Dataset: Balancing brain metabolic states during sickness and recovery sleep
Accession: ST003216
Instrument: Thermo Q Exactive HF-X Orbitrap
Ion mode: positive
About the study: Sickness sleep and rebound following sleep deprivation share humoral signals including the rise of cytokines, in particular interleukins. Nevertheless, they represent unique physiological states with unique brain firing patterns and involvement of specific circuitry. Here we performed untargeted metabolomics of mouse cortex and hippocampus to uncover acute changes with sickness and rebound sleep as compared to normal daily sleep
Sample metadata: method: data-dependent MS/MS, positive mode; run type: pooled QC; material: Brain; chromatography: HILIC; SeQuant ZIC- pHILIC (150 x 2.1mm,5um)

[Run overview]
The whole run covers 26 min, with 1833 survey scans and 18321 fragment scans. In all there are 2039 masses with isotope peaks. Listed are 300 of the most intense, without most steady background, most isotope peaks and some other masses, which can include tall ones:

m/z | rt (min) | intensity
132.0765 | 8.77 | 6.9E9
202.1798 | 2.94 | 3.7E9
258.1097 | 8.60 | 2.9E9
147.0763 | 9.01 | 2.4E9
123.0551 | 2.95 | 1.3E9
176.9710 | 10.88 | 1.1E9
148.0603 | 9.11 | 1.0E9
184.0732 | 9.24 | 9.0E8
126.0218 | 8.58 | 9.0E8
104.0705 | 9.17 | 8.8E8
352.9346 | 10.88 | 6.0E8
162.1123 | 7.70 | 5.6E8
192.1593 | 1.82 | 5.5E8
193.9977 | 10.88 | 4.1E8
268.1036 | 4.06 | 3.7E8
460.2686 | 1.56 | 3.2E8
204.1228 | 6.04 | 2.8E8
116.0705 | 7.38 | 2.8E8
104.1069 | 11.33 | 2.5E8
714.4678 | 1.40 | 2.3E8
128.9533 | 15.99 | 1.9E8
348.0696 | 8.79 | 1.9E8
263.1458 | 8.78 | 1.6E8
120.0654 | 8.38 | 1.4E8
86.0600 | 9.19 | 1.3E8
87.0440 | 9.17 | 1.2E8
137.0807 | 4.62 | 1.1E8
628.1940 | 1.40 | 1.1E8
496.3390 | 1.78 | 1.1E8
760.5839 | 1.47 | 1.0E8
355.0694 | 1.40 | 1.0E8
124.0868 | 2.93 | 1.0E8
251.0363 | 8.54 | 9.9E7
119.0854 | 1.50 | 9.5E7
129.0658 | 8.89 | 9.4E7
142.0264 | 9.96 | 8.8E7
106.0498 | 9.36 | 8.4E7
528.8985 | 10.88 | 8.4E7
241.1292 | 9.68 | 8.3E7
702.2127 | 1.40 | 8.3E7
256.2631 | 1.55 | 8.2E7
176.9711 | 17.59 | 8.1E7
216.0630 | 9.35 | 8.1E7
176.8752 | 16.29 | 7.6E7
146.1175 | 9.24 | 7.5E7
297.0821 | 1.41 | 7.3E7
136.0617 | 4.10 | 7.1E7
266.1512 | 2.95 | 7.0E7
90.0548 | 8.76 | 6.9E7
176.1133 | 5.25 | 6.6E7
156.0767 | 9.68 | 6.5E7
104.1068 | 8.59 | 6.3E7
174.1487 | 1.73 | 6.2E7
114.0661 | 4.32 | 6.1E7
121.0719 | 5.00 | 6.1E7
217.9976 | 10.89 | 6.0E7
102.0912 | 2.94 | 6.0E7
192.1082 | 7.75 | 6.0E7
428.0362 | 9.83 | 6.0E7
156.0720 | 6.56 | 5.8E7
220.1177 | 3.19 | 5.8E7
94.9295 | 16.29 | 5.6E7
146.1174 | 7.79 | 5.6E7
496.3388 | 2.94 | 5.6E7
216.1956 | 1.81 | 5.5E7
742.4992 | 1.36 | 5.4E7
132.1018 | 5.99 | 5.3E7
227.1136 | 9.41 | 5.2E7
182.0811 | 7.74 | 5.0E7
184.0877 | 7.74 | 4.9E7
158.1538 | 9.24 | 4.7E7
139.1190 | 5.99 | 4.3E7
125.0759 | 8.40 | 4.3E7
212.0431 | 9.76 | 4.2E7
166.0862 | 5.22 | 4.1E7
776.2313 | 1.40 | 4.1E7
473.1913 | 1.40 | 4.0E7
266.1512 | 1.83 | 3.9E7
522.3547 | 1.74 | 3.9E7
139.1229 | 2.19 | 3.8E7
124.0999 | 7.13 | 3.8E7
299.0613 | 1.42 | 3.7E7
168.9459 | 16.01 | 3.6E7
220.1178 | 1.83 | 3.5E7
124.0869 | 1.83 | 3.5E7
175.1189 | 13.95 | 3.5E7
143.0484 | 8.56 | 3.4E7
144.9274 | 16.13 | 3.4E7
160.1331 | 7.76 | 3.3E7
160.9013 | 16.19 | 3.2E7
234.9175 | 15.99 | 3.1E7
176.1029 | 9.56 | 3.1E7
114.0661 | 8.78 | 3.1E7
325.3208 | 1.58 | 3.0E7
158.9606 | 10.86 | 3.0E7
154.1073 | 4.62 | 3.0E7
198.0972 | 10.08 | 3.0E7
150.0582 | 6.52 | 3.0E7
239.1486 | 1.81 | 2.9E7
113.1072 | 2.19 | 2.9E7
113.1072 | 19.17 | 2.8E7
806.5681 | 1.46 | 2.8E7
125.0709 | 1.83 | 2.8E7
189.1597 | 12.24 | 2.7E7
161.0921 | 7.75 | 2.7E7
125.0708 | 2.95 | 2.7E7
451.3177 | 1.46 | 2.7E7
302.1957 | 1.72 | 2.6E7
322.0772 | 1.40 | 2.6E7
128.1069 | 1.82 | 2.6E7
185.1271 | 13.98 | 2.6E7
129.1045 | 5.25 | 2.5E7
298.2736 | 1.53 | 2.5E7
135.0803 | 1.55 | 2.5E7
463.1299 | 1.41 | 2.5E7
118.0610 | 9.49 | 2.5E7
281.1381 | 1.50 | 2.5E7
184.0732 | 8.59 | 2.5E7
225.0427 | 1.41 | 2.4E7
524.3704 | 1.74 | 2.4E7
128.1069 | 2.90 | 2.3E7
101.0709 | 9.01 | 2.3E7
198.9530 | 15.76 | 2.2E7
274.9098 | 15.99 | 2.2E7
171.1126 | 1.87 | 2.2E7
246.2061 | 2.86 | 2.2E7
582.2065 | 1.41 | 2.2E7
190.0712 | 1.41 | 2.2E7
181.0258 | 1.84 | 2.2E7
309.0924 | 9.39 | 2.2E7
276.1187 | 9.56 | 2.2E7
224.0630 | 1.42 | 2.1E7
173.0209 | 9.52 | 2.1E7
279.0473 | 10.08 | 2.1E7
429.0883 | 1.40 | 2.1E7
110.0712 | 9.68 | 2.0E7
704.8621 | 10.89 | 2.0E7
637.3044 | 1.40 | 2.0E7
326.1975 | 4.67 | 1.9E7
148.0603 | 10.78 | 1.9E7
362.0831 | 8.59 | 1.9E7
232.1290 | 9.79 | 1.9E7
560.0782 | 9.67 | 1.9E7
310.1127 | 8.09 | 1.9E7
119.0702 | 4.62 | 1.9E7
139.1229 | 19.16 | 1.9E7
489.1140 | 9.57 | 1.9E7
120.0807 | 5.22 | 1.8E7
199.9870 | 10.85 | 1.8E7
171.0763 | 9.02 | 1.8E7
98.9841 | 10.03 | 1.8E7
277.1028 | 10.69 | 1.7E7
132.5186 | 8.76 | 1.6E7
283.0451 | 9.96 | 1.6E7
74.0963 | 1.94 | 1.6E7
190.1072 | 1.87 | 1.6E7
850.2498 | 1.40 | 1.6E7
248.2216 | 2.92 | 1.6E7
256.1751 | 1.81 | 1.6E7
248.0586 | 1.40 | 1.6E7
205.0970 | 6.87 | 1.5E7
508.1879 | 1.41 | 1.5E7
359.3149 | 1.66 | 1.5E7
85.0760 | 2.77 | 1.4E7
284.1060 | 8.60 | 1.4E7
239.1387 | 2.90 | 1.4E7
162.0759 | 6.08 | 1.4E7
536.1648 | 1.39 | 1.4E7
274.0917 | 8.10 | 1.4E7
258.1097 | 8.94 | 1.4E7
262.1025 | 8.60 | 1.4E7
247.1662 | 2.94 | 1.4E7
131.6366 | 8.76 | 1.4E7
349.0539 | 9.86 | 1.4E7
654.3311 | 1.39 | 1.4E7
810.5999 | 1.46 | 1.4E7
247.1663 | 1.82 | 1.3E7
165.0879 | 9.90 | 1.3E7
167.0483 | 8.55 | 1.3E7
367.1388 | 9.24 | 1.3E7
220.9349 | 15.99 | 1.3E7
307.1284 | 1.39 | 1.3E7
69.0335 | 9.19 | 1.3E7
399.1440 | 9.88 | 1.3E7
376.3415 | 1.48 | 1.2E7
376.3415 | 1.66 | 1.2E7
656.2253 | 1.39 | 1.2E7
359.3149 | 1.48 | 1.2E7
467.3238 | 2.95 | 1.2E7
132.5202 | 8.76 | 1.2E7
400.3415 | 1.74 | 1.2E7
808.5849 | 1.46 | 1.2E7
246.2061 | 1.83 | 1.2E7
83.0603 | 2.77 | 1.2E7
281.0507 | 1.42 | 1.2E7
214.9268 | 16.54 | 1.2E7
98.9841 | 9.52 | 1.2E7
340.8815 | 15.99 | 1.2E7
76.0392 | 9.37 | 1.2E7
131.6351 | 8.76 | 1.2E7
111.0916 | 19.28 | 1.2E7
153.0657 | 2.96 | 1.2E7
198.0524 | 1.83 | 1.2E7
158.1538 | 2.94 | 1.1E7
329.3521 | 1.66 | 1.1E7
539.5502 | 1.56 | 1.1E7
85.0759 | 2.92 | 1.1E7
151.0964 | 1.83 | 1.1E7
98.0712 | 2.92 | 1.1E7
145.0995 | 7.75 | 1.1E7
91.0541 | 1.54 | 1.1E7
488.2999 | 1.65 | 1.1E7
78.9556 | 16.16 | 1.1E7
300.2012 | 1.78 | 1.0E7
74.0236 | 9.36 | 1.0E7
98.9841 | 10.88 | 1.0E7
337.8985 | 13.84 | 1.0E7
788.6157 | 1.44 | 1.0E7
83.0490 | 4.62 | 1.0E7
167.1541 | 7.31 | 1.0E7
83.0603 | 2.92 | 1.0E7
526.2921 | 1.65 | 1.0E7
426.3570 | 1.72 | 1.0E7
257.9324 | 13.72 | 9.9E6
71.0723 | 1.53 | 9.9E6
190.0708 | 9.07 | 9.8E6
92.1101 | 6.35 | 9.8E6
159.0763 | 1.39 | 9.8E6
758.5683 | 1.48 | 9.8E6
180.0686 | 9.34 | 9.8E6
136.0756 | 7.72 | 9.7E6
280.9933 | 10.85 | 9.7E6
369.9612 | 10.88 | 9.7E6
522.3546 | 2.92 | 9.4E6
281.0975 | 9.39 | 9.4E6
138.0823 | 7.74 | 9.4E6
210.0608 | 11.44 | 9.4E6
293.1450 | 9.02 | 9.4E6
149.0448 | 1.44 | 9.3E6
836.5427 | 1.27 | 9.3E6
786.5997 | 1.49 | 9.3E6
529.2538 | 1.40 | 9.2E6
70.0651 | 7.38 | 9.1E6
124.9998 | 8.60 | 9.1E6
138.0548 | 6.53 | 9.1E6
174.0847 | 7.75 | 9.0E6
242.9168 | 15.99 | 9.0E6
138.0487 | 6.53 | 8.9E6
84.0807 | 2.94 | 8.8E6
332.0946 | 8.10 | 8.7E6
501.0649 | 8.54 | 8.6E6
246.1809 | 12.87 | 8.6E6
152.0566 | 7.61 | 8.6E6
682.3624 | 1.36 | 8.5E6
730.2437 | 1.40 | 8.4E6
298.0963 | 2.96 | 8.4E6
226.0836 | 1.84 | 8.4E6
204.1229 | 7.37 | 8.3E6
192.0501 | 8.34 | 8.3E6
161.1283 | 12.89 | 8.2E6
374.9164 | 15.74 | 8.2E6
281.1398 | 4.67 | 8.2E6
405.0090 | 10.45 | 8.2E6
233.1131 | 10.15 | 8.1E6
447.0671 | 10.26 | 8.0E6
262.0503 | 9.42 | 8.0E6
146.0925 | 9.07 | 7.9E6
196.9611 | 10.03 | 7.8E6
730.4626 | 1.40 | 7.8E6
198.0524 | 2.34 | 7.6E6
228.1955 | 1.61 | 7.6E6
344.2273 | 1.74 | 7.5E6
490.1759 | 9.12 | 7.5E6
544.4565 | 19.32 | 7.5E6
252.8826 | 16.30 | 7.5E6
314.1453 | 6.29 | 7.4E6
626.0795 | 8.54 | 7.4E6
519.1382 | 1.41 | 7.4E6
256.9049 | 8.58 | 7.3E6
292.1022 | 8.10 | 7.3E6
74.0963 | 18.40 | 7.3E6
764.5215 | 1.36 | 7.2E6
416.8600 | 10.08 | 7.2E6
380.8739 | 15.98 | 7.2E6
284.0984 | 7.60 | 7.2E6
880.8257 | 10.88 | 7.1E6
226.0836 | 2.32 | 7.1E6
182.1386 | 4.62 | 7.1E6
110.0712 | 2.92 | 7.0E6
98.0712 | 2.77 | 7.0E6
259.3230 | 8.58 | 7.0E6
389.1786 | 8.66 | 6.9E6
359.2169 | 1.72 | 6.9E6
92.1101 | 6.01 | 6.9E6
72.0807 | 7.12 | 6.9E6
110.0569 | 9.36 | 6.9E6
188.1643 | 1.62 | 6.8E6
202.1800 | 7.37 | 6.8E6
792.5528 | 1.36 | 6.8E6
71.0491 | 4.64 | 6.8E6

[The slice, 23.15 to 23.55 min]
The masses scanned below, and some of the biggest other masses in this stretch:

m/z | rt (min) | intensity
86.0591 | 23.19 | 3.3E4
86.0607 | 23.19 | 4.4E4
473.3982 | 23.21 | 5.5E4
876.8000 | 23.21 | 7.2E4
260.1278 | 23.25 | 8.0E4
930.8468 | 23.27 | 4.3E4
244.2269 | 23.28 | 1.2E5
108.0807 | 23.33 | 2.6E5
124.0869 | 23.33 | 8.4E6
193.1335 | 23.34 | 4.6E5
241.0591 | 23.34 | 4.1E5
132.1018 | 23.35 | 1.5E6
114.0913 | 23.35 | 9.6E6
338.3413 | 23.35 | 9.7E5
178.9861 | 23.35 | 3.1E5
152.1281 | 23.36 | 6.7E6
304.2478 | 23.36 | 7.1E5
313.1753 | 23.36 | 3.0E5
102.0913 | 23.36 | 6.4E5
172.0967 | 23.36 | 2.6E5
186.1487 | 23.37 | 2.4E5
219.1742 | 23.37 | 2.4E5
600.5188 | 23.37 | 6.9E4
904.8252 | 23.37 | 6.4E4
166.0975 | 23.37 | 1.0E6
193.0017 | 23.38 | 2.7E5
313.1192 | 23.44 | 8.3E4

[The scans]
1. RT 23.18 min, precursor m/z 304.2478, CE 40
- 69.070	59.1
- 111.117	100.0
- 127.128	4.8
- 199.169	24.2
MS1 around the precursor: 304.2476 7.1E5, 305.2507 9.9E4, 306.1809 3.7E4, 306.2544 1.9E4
[M+NH4]+ of C16H30O4; probably 2,2,4-Trimethyl-1,3-pentadienol diisobutyrate, CC(C)C(=O)OCC(C)(C)C(OC(=O)C(C)C)C(C)C or a near isomer.
Structure candidates for C16H30O4 [M+NH4]+, most likely first:
2,2,4-Trimethyl-1,3-pentadienol diisobutyrate, CC(C)C(=O)OCC(C)(C)C(OC(=O)C(C)C)C(C)C 0.45
none of these 0.55
Peak formulas, by exact mass:
69.070: C5H9+
111.117: C8H15+
199.169: C12H23O2+

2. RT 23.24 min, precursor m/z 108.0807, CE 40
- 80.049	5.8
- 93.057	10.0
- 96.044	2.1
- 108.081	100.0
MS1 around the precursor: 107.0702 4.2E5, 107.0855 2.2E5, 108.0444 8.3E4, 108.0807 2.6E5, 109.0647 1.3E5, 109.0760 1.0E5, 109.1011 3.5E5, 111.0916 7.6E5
Ion C7H10N+, likely [M+H]+ of C7H9N; structure open.
Structure candidates for C7H9N [M+H]+, most likely first:
3-ethylpyridine, CCc1cccnc1 0.22
2-ethylpyridine, CCc1ccccn1 0.10
4-Methylaniline, Cc1ccc(N)cc1 0.05
4-ethylpyridine, CCc1ccncc1 0.04
o-Toluidine, Cc1ccccc1N 0.03
none of these 0.56
Peak formulas, by exact mass:
80.049: C5H6N+ (loss of C2H4)
93.057: C6H7N+•
108.081: precursor

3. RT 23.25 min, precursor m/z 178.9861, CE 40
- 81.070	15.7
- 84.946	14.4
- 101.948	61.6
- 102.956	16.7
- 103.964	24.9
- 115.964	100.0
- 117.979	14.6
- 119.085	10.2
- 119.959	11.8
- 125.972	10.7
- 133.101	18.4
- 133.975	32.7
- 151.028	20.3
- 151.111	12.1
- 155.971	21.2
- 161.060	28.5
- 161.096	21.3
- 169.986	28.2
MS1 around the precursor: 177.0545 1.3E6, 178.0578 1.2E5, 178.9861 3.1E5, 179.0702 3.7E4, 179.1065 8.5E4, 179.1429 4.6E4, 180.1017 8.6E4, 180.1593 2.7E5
Reads as inorganic or metal-containing ion.

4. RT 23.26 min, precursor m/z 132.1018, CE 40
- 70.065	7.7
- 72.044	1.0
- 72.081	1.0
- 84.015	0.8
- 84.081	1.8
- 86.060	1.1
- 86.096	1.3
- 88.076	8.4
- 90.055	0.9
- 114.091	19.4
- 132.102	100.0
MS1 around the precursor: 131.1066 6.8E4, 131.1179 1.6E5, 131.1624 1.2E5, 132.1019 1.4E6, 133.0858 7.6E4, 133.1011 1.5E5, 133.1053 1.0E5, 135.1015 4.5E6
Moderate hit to 4-(2-Hydroxyethyl)morpholine, OCCN1CCOCC1; C6H13NO2 as [M+H]+. The formula is firmer than the structure.
Peak formulas, by exact mass:
70.065: C4H8N+ (loss of C2H6O2)
84.081: C5H10N+ (loss of CH4O2)
86.096: C5H12N+ (loss of CH2O2)
88.076: C4H10NO+ (loss of C2H4O)
114.091: C6H12NO+ (loss of H2O)
132.102: precursor

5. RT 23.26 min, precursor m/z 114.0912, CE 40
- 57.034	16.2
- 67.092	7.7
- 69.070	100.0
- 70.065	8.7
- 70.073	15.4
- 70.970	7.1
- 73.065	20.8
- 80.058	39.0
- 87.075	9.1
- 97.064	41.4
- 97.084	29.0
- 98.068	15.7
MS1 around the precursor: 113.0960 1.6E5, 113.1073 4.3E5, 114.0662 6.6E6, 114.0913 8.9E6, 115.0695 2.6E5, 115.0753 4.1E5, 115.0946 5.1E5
The ion is C6H12NO+.
Peak formulas, by exact mass:
57.034: C3H5O+ (loss of C3H7N)
69.070: C5H9+ (loss of CH3NO)
70.065: C4H8N+ (loss of C2H4O)
73.065: C4H9O+ (loss of C2H3N)
97.064: C6H9O+ (loss of NH3)

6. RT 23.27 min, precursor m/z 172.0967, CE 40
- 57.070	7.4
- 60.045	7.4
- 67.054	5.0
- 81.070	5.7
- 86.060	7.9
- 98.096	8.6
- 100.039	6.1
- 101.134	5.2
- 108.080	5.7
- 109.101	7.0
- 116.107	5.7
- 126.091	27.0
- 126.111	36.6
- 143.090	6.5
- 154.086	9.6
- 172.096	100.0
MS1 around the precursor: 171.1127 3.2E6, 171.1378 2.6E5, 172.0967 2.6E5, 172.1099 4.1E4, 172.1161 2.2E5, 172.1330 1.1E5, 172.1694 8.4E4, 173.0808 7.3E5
The ion is C8H14NO3+. The spectrum may be mixed.
Peak formulas, by exact mass:
57.070: C4H9+
60.045: C2H6NO+
67.054: C5H7+
81.070: C6H9+ (loss of C2H5NO3)
86.060: C4H8NO+ (loss of C4H6O2)
98.096: C6H12N+ (loss of C2H2O3)
100.039: C4H6NO2+ (loss of C4H8O)
108.080: C7H10N+ (loss of CH2O2 + H2O)
116.107: C6H14NO+ (loss of C2O2)
126.091: C7H12NO+ (loss of CH2O2)
154.086: C8H12NO2+ (loss of H2O)
172.096: precursor

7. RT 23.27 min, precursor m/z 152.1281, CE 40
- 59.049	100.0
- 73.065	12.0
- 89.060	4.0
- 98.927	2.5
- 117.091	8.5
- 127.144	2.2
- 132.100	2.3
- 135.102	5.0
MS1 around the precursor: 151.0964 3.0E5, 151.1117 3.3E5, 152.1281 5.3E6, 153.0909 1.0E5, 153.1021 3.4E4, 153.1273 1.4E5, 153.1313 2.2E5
Ion C6H18NO3+, likely [M+NH4]+ of C6H14O3; structure open.
Peak formulas, by exact mass:
59.049: C3H7O+
73.065: C4H9O+
89.060: C4H9O2+
117.091: C6H13O2+ (loss of H2O + NH3)
135.102: C6H15O3+ (loss of NH3)

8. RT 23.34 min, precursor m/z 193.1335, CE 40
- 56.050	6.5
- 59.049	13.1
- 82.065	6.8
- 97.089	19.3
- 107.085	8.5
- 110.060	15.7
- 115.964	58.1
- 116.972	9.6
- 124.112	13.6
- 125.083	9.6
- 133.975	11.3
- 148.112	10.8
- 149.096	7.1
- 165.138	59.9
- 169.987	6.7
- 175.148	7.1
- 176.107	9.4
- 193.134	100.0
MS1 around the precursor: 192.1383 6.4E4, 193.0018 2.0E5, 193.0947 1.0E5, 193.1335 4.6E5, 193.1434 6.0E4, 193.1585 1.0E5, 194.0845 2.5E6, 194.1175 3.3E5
The ion is C11H17N2O+.
Peak formulas, by exact mass:
56.050: C3H6N+
59.049: C3H7O+
82.065: C5H8N+
107.085: C8H11+ (loss of C3H6N2O)
110.060: C6H8NO+ (loss of C5H9N)
124.112: C8H14N+ (loss of C3H3NO)
148.112: C10H14N+ (loss of CH3NO)
149.096: C10H13O+ (loss of CH4N2)
165.138: C10H17N2+ (loss of CO)
176.107: C11H14NO+ (loss of NH3)
193.134: precursor

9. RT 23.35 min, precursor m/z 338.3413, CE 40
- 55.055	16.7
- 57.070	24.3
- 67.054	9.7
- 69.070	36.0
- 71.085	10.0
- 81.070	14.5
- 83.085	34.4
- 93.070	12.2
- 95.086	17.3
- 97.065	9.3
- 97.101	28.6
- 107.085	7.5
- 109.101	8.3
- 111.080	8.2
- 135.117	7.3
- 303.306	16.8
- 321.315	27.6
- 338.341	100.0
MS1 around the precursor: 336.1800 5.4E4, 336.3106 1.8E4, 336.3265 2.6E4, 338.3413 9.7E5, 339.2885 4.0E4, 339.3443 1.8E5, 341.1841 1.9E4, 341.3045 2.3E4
[M+H]+ of FA 22:1 amide, C22H43NO; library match, given at the level the spectrum supports. The chain is known only by its carbons and double bonds.
Peak formulas, by exact mass:
55.055: C4H7+
57.070: C4H9+
67.054: C5H7+
69.070: C5H9+
71.085: C5H11+
81.070: C6H9+
83.085: C6H11+
93.070: C7H9+
95.086: C7H11+
97.065: C6H9O+
97.101: C7H13+
107.085: C8H11+
109.101: C8H13+
111.080: C7H11O+
135.117: C10H15+
321.315: C22H41O+ (loss of NH3)
338.341: precursor

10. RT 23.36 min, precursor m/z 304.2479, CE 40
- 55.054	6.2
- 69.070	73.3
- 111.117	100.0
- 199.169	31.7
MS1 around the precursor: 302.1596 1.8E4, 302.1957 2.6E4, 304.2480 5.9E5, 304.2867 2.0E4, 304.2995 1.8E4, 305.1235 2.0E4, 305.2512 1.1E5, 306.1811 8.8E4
2,2,4-Trimethyl-1,3-pentadienol diisobutyrate, CC(C)C(=O)OCC(C)(C)C(OC(=O)C(C)C)C(C)C or a close isomer (C16H30O4, [M+NH4]+). Class: Carboxylic acids and derivatives.
Structure candidates for C16H30O4 [M+NH4]+, most likely first:
2,2,4-Trimethyl-1,3-pentadienol diisobutyrate, CC(C)C(=O)OCC(C)(C)C(OC(=O)C(C)C)C(C)C 0.45
none of these 0.55
Peak formulas, by exact mass:
55.054: C4H7+
69.070: C5H9+
111.117: C8H15+
199.169: C12H23O2+

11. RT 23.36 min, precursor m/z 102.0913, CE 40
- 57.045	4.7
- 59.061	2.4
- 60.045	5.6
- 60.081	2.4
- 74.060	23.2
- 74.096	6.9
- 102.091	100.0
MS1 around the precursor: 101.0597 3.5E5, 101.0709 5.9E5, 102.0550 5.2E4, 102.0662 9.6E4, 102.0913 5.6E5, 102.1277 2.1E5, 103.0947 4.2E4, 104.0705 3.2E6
The ion is C5H12NO+. Class: Carboxylic acids and derivatives.
Peak formulas, by exact mass:
60.045: C2H6NO+ (loss of C3H6)
60.081: C3H10N+ (loss of C2H2O)
74.060: C3H8NO+ (loss of C2H4)
74.096: C4H12N+ (loss of CO)
102.091: precursor

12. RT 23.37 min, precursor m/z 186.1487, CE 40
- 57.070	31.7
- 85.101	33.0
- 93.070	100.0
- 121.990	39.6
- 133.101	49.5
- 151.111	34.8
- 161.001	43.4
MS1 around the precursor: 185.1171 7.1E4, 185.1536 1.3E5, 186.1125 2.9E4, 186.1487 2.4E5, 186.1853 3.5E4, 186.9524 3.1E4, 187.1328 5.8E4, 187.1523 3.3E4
The ion is C10H20NO2+.
Peak formulas, by exact mass:
57.070: C4H9+
85.101: C6H13+
93.070: C7H9+
133.101: C10H13+ (loss of 2 H2O + NH3)
151.111: C10H15O+ (loss of H2O + NH3)

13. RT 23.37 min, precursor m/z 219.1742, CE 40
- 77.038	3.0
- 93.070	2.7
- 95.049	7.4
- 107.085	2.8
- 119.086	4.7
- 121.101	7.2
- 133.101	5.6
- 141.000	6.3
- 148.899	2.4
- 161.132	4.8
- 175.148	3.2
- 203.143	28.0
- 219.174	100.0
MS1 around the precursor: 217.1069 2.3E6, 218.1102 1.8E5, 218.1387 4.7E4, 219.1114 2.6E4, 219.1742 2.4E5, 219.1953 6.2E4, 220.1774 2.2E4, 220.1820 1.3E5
The ion is C15H23O+.
Peak formulas, by exact mass:
77.038: C6H5+
93.070: C7H9+
95.049: C6H7O+
107.085: C8H11+
119.086: C9H11+
121.101: C9H13+ (loss of C6H10O)
133.101: C10H13+ (loss of C5H10O)
161.132: C12H17+ (loss of C3H6O)
175.148: C13H19+ (loss of C2H4O)
203.143: C14H19O+ (loss of CH4)
219.174: precursor

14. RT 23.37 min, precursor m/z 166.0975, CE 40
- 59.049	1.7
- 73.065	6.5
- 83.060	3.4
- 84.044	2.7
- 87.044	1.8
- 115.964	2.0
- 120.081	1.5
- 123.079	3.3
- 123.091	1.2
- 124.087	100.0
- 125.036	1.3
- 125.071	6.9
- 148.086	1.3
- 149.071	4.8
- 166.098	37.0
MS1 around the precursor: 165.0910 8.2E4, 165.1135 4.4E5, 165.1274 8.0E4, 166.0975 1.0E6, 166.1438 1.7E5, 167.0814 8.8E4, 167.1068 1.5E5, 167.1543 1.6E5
The ion is C8H12N3O+.
Peak formulas, by exact mass:
73.065: C4H9O+ (loss of C4H3N3)
124.087: C6H10N3+ (loss of C2H2O)
125.071: C6H9N2O+ (loss of C2H3N)
149.071: C8H9N2O+ (loss of NH3)
166.098: precursor

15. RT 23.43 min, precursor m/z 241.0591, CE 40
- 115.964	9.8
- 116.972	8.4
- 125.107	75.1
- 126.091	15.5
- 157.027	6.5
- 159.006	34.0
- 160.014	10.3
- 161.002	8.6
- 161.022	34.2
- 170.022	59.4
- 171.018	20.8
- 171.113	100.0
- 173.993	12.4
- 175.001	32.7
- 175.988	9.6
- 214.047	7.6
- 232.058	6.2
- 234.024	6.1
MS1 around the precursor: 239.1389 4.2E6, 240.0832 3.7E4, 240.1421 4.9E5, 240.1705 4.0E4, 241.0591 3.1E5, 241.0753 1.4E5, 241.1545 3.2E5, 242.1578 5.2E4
No confident formula. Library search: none. The spectrum may be mixed.

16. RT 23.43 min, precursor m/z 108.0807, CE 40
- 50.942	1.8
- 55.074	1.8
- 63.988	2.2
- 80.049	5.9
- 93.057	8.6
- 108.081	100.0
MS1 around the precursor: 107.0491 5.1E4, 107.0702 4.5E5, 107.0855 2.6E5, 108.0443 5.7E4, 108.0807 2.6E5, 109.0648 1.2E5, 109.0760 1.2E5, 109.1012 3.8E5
Ion C7H10N+, likely [M+H]+ of C7H9N; structure open.
Structure candidates for C7H9N [M+H]+, most likely first:
3-ethylpyridine, CCc1cccnc1 0.37
2-ethylpyridine, CCc1ccccn1 0.13
none of these 0.50
Peak formulas, by exact mass:
80.049: C5H6N+ (loss of C2H4)
93.057: C6H7N+•
108.081: precursor

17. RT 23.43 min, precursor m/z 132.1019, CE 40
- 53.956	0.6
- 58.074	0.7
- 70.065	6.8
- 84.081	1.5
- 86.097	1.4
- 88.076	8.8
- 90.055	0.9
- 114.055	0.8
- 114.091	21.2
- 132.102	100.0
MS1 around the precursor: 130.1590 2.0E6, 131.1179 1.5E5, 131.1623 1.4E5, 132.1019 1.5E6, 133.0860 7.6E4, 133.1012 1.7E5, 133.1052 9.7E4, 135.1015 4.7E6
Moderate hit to 4-(2-Hydroxyethyl)morpholine, OCCN1CCOCC1; C6H13NO2 as [M+H]+. The formula is firmer than the structure.
Peak formulas, by exact mass:
70.065: C4H8N+ (loss of C2H6O2)
84.081: C5H10N+ (loss of CH4O2)
86.097: C5H12N+ (loss of CH2O2)
88.076: C4H10NO+ (loss of C2H4O)
114.091: C6H12NO+ (loss of H2O)
132.102: precursor

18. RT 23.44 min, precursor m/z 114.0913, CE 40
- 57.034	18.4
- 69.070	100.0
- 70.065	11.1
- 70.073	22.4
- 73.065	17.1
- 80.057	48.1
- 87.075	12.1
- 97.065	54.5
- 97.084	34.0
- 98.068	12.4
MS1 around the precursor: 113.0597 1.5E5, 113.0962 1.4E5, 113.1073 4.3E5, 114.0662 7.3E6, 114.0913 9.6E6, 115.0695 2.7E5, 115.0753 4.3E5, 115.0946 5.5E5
Ion C6H12NO+, likely [M+H]+ of C6H11NO; structure open.
Peak formulas, by exact mass:
57.034: C3H5O+ (loss of C3H7N)
69.070: C5H9+ (loss of CH3NO)
70.065: C4H8N+ (loss of C2H4O)
73.065: C4H9O+ (loss of C2H3N)
97.065: C6H9O+ (loss of NH3)

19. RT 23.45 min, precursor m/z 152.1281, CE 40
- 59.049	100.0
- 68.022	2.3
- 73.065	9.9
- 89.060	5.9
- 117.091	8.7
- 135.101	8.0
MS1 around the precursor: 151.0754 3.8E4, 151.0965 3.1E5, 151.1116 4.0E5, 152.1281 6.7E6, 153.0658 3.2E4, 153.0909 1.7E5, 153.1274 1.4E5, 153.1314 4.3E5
Ion C6H18NO3+, likely [M+NH4]+ of C6H14O3; structure open. Class: Organooxygen compounds.
Peak formulas, by exact mass:
59.049: C3H7O+
73.065: C4H9O+
89.060: C4H9O2+
117.091: C6H13O2+ (loss of H2O + NH3)
135.101: C6H15O3+ (loss of NH3)

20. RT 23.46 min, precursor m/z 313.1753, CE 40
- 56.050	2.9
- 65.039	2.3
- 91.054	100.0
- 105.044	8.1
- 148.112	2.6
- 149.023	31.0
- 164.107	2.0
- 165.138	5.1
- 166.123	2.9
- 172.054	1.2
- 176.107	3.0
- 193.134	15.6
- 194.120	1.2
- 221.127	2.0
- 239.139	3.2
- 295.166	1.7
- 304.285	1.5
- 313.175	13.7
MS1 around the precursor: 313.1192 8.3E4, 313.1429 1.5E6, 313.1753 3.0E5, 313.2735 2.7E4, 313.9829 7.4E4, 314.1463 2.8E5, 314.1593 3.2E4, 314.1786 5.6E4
Candidate ion formulas, none certain: C15H25N2O5+ 0.95. The first would be C15H24N2O5 as [M+H]+. If C15H25N2O5+: fragment formulas: 193.134 C11H17N2O+, 165.138 C10H17N2+, 149.023 C8H5O3+, 105.044 C6H5N2+, 91.054 C7H7+. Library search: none. The spectrum may be mixed.

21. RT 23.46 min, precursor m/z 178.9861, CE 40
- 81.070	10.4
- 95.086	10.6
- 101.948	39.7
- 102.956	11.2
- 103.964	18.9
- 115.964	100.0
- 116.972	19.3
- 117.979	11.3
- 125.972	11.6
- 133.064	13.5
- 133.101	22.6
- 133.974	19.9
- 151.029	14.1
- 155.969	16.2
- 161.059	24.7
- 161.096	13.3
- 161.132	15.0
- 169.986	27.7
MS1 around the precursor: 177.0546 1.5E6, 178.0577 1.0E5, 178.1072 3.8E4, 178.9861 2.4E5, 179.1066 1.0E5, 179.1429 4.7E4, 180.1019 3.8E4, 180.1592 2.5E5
Reads as inorganic or metal-containing ion.

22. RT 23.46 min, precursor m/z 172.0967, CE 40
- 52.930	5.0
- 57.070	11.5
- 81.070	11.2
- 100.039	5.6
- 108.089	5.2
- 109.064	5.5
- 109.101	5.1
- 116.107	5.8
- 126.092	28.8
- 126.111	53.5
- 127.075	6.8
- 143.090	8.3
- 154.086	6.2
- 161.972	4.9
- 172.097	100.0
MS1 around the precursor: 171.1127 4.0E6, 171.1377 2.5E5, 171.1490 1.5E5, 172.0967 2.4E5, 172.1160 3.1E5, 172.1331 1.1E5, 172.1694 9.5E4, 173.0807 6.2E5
The ion is C8H14NO3+. The spectrum may be mixed.

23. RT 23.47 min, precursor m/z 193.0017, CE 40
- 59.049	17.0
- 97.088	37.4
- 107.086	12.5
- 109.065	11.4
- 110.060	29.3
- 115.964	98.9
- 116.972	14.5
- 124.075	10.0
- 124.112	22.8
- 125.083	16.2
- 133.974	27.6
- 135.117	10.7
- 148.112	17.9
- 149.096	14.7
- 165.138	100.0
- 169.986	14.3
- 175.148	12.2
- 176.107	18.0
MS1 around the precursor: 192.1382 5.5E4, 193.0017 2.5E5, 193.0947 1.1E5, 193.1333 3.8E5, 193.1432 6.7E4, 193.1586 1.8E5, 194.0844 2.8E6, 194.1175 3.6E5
No confident formula. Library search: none. The spectrum may be mixed.

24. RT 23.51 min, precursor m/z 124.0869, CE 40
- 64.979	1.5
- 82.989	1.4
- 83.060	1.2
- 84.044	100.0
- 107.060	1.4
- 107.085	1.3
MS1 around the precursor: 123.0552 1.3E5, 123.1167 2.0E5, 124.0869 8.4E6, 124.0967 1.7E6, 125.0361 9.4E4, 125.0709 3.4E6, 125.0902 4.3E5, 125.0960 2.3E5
Best ion formula, uncertain: C6H10N3+. Some main peaks are unassigned, so the spectrum may be mixed.

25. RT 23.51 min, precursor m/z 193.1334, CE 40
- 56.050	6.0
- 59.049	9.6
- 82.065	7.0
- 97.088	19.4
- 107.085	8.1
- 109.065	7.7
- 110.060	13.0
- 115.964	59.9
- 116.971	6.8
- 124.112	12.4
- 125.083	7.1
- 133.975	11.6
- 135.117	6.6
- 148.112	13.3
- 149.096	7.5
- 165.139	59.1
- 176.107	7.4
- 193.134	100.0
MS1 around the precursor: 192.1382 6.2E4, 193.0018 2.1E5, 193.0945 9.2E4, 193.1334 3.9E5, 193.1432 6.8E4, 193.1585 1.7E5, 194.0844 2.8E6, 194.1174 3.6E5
The ion is C11H17N2O+. The spectrum may be mixed.
Peak formulas, by exact mass:
56.050: C3H6N+
59.049: C3H7O+
82.065: C5H8N+
107.085: C8H11+ (loss of C3H6N2O)
109.065: C7H9O+ (loss of C4H8N2)
110.060: C6H8NO+ (loss of C5H9N)
124.112: C8H14N+ (loss of C3H3NO)
135.117: C10H15+ (loss of CH2N2O)
148.112: C10H14N+ (loss of CH3NO)
149.096: C10H13O+ (loss of CH4N2)
165.139: C10H17N2+ (loss of CO)
176.107: C11H14NO+ (loss of NH3)
193.134: precursor

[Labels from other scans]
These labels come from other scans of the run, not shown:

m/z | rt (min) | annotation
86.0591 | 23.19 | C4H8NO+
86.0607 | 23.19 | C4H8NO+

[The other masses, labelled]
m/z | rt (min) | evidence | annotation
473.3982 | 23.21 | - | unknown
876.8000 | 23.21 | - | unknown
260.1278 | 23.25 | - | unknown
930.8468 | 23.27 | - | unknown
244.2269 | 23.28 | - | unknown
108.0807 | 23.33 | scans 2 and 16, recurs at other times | probably C7H9N [M+H]+ (perhaps background, or a peak's tail)
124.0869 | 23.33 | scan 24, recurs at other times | tentatively C6H10N3+ (the spectrum may be mixed) (perhaps background, or a peak's tail)
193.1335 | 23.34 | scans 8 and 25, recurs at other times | C11H17N2O+ (perhaps background, or a peak's tail)
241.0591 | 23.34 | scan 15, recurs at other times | unknown (perhaps background, or a peak's tail)
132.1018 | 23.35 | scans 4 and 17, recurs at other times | tentatively 4-(2-Hydroxyethyl)morpholine or an isomer, C6H13NO2 [M+H]+, usually a lab contaminant (perhaps background, or a peak's tail)
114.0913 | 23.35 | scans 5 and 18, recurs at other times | probably C6H11NO [M+H]+ (perhaps background, or a peak's tail)
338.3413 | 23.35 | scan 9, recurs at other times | putatively FA 22:1 amide, C22H43NO [M+H]+, usually a lab contaminant (perhaps background, or a peak's tail)
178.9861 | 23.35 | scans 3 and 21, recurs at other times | probably an inorganic or metal-containing ion (perhaps background, or a peak's tail)
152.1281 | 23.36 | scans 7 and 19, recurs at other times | probably C6H14O3 [M+NH4]+ (perhaps background, or a peak's tail)
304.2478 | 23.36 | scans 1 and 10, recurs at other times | likely 2,2,4-Trimethyl-1,3-pentadienol diisobutyrate or an isomer, C16H30O4 [M+NH4]+, usually a lab contaminant (perhaps background, or a peak's tail)
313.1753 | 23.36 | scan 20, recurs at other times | unknown (perhaps background, or a peak's tail)
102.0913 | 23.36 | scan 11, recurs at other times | C5H12NO+ (perhaps background, or a peak's tail)
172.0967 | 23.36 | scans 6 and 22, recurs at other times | C8H14NO3+ (the spectrum may be mixed) (perhaps background, or a peak's tail)
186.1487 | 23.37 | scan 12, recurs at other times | C10H20NO2+ (perhaps background, or a peak's tail)
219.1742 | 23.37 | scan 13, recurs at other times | C15H23O+ (perhaps background, or a peak's tail)
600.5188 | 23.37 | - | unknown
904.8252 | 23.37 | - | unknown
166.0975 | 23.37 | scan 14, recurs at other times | C8H12N3O+ (perhaps background, or a peak's tail)
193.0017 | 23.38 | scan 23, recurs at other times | unknown (perhaps background, or a peak's tail)
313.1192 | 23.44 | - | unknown